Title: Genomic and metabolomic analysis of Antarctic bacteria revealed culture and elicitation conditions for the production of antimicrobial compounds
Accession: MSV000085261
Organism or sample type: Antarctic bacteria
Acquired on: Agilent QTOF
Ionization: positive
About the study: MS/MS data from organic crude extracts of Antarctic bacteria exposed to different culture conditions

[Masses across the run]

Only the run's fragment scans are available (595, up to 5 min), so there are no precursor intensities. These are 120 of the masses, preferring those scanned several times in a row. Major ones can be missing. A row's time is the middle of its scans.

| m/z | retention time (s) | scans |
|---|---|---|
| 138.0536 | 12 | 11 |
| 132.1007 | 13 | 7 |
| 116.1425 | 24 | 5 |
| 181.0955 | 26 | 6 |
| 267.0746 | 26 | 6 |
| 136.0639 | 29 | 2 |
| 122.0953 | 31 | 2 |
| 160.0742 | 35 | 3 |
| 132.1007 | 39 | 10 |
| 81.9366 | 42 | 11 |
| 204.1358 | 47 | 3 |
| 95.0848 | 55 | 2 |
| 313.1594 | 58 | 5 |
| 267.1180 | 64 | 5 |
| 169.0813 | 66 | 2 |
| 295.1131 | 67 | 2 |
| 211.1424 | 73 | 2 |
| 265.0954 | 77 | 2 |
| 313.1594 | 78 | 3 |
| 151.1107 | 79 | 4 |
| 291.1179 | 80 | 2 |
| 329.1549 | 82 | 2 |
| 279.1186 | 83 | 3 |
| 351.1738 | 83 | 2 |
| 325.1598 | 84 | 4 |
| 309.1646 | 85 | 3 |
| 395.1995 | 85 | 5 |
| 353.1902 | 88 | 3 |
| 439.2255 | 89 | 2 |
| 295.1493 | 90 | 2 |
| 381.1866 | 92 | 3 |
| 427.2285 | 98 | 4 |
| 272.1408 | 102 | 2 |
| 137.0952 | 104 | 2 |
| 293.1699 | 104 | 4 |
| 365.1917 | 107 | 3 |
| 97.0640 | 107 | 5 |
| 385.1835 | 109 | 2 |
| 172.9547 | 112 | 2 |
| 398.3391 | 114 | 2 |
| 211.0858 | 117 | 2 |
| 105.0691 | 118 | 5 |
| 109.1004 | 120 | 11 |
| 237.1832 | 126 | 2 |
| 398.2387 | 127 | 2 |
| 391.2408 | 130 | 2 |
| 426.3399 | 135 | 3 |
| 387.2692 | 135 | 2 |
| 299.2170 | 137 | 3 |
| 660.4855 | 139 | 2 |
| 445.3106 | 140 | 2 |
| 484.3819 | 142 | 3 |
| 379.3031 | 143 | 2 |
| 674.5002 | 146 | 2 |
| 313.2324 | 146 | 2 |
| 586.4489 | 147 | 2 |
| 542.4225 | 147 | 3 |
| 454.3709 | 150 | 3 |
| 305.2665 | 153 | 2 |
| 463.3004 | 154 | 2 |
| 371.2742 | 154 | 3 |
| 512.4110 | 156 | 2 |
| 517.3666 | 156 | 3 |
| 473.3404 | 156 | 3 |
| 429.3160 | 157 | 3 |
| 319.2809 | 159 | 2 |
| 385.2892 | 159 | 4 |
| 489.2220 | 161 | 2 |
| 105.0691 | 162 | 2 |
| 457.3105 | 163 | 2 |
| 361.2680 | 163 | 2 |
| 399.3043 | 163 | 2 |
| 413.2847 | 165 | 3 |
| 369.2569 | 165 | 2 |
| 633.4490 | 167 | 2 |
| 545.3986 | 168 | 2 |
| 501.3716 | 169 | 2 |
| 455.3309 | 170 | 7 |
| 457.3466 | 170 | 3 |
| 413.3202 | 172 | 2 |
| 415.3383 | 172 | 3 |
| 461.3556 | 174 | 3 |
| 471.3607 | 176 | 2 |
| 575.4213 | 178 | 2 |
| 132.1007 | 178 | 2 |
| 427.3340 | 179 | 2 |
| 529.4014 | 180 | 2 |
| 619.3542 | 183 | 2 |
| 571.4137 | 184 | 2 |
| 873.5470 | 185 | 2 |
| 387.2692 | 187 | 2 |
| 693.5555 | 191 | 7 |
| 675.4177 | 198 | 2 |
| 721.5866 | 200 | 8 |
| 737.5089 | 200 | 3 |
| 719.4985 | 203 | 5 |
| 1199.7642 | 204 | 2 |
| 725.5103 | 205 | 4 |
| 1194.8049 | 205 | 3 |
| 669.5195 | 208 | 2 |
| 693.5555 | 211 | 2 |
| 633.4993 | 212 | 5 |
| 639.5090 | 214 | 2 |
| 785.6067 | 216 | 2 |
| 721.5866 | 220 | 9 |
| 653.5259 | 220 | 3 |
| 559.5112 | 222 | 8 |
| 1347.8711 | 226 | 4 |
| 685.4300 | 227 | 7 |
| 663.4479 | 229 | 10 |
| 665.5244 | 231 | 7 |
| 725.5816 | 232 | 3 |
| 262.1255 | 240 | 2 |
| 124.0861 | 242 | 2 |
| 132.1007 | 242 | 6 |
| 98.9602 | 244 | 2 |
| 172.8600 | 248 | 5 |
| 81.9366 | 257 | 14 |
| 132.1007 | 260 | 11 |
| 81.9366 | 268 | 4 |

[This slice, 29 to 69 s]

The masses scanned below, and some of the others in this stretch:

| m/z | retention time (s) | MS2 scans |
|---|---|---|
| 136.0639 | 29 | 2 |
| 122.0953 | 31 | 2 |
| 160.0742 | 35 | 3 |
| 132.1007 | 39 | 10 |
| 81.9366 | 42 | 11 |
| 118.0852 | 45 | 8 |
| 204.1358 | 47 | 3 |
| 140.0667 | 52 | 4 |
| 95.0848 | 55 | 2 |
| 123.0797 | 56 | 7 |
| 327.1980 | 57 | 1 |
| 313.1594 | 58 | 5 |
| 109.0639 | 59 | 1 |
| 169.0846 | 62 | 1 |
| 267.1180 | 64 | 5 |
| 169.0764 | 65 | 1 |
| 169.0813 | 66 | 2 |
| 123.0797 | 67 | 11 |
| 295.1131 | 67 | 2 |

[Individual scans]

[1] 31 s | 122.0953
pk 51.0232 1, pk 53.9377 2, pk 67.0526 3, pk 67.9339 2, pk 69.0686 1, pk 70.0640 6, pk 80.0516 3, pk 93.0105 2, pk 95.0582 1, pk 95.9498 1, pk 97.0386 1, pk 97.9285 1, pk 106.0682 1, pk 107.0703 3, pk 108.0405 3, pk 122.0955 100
Fragments: 70.0640 C4H8N+, 67.0526 C5H7+. Ion formula probably C8H12N+.

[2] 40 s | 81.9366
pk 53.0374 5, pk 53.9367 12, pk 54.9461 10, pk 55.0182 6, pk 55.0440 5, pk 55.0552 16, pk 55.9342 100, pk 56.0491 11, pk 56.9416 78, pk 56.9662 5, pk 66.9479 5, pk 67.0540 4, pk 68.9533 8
Reads as inorganic or metal-containing ion.

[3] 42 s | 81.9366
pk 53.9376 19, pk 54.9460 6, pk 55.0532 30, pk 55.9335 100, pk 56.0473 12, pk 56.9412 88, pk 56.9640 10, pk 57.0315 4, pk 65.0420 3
Reads as inorganic or metal-containing ion.

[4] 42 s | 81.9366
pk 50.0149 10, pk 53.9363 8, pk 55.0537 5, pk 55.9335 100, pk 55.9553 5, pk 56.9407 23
Reads as inorganic or metal-containing ion.

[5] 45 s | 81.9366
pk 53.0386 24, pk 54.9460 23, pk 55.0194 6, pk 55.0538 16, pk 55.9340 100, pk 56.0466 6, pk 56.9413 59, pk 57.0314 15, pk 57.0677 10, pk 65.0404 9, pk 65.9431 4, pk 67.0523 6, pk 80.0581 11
Reads as inorganic or metal-containing ion.

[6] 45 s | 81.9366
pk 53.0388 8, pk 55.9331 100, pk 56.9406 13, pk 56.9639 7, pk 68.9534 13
Reads as inorganic or metal-containing ion.

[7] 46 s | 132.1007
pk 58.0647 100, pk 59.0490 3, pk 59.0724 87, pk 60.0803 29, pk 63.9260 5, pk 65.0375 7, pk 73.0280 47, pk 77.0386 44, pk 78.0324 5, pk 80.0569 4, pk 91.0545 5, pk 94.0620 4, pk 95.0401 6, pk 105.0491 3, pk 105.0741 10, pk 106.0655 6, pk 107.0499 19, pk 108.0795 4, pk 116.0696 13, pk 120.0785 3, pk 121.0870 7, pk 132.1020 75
Neutral losses: C3H9N to 73.0280. Fragment formulas: 116.0696 C5H10NO2+, 73.0280 C3H5O2+, 65.0375 C5H5+, 60.0803 C3H10N+, 58.0647 C3H8N+. Likely formula C6H13NO2 ([M+H]+, ion C6H14NO2+).
Ranked candidates for C6H13NO2 [M+H]+: Beta-alanine betaine, C[N+](C)(C)CCC(=O)[O-], p=0.55; something else, p=0.45

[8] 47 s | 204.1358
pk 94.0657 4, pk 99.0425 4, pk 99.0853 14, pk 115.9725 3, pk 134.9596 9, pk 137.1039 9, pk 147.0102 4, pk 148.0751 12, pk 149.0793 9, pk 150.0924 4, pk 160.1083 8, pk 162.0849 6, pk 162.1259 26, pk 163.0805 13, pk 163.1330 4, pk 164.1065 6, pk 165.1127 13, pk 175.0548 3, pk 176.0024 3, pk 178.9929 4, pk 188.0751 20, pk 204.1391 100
Neutral losses: C2H2O to 162.1259. By mass alone: 94.0657 C6H8N+.

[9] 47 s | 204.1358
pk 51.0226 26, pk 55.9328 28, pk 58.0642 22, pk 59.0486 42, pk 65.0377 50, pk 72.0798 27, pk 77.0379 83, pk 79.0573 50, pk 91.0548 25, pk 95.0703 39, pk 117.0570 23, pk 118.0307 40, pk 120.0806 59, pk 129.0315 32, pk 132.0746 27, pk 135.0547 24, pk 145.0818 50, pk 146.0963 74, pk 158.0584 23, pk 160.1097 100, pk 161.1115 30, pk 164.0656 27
By mass alone: 146.0963 C10H12N+, 72.0798 C4H10N+, 59.0486 C3H7O+, 58.0642 C3H8N+.

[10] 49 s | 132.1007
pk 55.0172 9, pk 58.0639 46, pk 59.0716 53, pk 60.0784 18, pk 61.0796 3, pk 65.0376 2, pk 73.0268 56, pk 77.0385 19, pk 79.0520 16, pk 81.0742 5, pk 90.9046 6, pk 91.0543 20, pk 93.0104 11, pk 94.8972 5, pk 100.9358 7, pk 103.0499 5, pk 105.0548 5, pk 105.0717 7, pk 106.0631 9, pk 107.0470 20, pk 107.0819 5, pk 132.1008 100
Neutral losses: C3H9N to 73.0268. The ion is C6H14NO2+. A better scan would help confirm this.
Ranked candidates: (2-hydroxy-3-oxopropyl)-trimethylazanium, C[N+](C)(C)CC(O)C=O as [M]+, p=0.17; Beta-alanine betaine, C[N+](C)(C)CCC(=O)[O-] as [M+H]+, p=0.13; something else, p=0.70

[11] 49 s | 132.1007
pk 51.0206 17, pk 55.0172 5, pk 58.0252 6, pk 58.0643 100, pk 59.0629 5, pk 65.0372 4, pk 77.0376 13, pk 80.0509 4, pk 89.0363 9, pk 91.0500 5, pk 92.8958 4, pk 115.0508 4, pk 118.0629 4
The ion is C6H14NO2+. A better scan would help confirm this.

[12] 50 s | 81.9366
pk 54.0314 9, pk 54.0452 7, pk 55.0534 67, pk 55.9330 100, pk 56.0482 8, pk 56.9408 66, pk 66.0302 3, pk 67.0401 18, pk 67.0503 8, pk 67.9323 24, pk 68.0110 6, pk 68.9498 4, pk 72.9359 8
Reads as inorganic or metal-containing ion.

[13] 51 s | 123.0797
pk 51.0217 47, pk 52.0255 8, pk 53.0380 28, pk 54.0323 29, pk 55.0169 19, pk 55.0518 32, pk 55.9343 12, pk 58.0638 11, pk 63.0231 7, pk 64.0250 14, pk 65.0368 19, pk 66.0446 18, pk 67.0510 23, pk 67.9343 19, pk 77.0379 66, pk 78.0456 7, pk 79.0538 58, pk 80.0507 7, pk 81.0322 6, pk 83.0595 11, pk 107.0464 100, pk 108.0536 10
Neutral losses: C2H6O to 77.0379, C5H8 to 55.0169. Fragments: 79.0538 C6H7+, 77.0379 C6H5+, 53.0380 C4H5+, 51.0217 C4H3+. Likely formula C8H10O ([M+H]+, ion C8H11O+). Some main peaks are unassigned, so the spectrum may be mixed.

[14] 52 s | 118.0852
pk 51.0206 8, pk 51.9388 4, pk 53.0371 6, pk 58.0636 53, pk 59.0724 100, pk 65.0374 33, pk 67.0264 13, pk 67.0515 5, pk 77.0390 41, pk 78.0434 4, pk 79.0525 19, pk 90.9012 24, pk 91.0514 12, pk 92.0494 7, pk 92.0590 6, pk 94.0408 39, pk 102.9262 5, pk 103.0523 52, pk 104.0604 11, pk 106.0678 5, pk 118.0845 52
Neutral losses: C2H4O2 to 58.0636. Assigned ions: 65.0374 C5H5+, 58.0636 C3H8N+. Ion formula probably C5H12NO2+.

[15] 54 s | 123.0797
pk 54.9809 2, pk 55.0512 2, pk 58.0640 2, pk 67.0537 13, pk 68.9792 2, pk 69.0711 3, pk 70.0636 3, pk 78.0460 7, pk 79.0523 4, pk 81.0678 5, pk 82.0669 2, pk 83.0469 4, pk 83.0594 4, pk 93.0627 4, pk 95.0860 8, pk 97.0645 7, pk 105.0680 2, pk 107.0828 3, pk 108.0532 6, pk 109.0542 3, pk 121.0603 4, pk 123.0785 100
Neutral losses: CO to 95.0860. By mass alone: 95.0860 C7H11+, 69.0711 C5H9+.

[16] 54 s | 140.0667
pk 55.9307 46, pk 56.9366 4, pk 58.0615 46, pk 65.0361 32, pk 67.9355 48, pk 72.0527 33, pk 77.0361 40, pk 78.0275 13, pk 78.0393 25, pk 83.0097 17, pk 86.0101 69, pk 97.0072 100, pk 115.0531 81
Neutral losses: C2H5NO2 to 65.0361. Ion formula probably C5H11NNaO2+. This ion alone may not settle the call. Some main peaks are unassigned, so the spectrum may be mixed.

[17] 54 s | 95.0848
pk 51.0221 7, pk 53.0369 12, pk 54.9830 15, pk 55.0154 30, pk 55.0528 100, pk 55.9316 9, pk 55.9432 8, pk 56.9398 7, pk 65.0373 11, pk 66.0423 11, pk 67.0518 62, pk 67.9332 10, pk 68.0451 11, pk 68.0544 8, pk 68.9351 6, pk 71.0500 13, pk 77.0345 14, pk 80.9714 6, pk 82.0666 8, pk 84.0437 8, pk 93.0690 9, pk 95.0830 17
Neutral losses: C3H6 to 53.0369. Fragment formulas: 65.0373 C5H5+, 55.0528 C4H7+, 53.0369 C4H5+, 51.0221 C4H3+. Ion formula probably C7H11+. Some main peaks are unassigned, so the spectrum may be mixed.

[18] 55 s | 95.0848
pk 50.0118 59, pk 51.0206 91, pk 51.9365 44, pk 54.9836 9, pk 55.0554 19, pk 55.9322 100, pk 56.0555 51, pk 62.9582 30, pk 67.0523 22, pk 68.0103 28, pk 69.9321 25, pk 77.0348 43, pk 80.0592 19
Ion formula probably C7H11+. A better scan would help confirm this. Some main peaks are unassigned, so the spectrum may be mixed.

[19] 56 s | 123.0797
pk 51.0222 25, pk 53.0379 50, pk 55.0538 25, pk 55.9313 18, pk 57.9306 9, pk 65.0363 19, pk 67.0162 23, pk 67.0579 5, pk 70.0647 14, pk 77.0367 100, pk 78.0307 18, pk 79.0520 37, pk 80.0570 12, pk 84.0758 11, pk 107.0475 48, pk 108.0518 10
Neutral losses: C4H8 to 67.0162. By mass alone: 55.0538 C4H7+.

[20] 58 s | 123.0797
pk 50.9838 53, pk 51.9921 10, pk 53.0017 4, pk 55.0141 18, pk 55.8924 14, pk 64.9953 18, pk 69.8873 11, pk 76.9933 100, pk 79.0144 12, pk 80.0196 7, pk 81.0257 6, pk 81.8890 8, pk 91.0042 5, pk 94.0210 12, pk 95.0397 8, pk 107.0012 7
The ion is C8H11O+. A better scan would help confirm this. Some main peaks are unassigned, so the spectrum may be mixed.

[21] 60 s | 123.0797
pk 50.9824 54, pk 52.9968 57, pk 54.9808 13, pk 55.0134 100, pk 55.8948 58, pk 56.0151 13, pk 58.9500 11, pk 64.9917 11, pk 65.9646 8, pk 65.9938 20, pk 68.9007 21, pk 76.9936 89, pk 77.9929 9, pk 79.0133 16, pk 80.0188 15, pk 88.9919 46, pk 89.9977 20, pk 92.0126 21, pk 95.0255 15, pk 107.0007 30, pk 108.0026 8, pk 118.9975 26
The ion is C8H11O+. A better scan would help confirm this. Some main peaks are unassigned, so the spectrum may be mixed.

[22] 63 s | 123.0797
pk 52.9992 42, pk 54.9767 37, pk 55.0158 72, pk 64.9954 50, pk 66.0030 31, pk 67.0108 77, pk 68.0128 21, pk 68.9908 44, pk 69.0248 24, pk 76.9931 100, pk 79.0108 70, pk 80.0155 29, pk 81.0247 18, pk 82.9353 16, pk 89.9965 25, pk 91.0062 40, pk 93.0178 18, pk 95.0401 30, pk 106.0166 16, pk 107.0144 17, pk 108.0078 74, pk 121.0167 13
Ion formula probably C8H11O+. A better scan would help confirm this.

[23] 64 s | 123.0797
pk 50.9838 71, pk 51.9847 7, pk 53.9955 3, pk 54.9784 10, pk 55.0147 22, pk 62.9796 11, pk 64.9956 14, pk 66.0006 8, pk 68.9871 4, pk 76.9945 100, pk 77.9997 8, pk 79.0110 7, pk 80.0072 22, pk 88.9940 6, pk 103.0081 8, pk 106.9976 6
The ion is C8H11O+. A better scan would help confirm this. Some main peaks are unassigned, so the spectrum may be mixed.

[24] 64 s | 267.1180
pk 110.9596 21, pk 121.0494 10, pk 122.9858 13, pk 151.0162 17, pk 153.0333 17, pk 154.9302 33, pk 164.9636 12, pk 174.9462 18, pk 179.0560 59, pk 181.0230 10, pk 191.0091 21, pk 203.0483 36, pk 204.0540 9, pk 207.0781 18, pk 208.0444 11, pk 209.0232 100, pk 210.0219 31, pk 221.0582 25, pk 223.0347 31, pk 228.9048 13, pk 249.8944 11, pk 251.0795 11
Neutral losses: C3H9N to 208.0444.

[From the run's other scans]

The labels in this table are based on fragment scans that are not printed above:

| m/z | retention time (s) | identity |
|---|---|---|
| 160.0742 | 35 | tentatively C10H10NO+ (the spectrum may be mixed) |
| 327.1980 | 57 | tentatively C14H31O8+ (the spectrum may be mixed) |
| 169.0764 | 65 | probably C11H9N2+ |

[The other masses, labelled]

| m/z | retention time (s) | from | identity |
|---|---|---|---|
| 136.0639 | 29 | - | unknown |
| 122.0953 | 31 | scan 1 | tentatively C8H12N+ |
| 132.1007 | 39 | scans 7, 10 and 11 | probably C6H13NO2 [M+H]+ |
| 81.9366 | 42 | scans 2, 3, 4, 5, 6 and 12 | probably an inorganic or metal-containing ion |
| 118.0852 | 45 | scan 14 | tentatively C5H12NO2+ |
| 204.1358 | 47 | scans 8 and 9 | unknown |
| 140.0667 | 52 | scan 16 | tentatively C5H11NNaO2+ (the spectrum may be mixed) |
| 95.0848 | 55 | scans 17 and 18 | tentatively C7H11+ (the spectrum may be mixed) |
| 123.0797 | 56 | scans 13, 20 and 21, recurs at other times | probably C8H10O [M+H]+ (the spectrum may be mixed) (perhaps background, or a peak's tail) |
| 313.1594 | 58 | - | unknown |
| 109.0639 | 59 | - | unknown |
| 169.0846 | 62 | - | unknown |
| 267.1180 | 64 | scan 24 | unknown |
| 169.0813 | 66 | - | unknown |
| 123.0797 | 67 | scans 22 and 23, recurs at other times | tentatively C8H11O+ (perhaps background, or a peak's tail) |
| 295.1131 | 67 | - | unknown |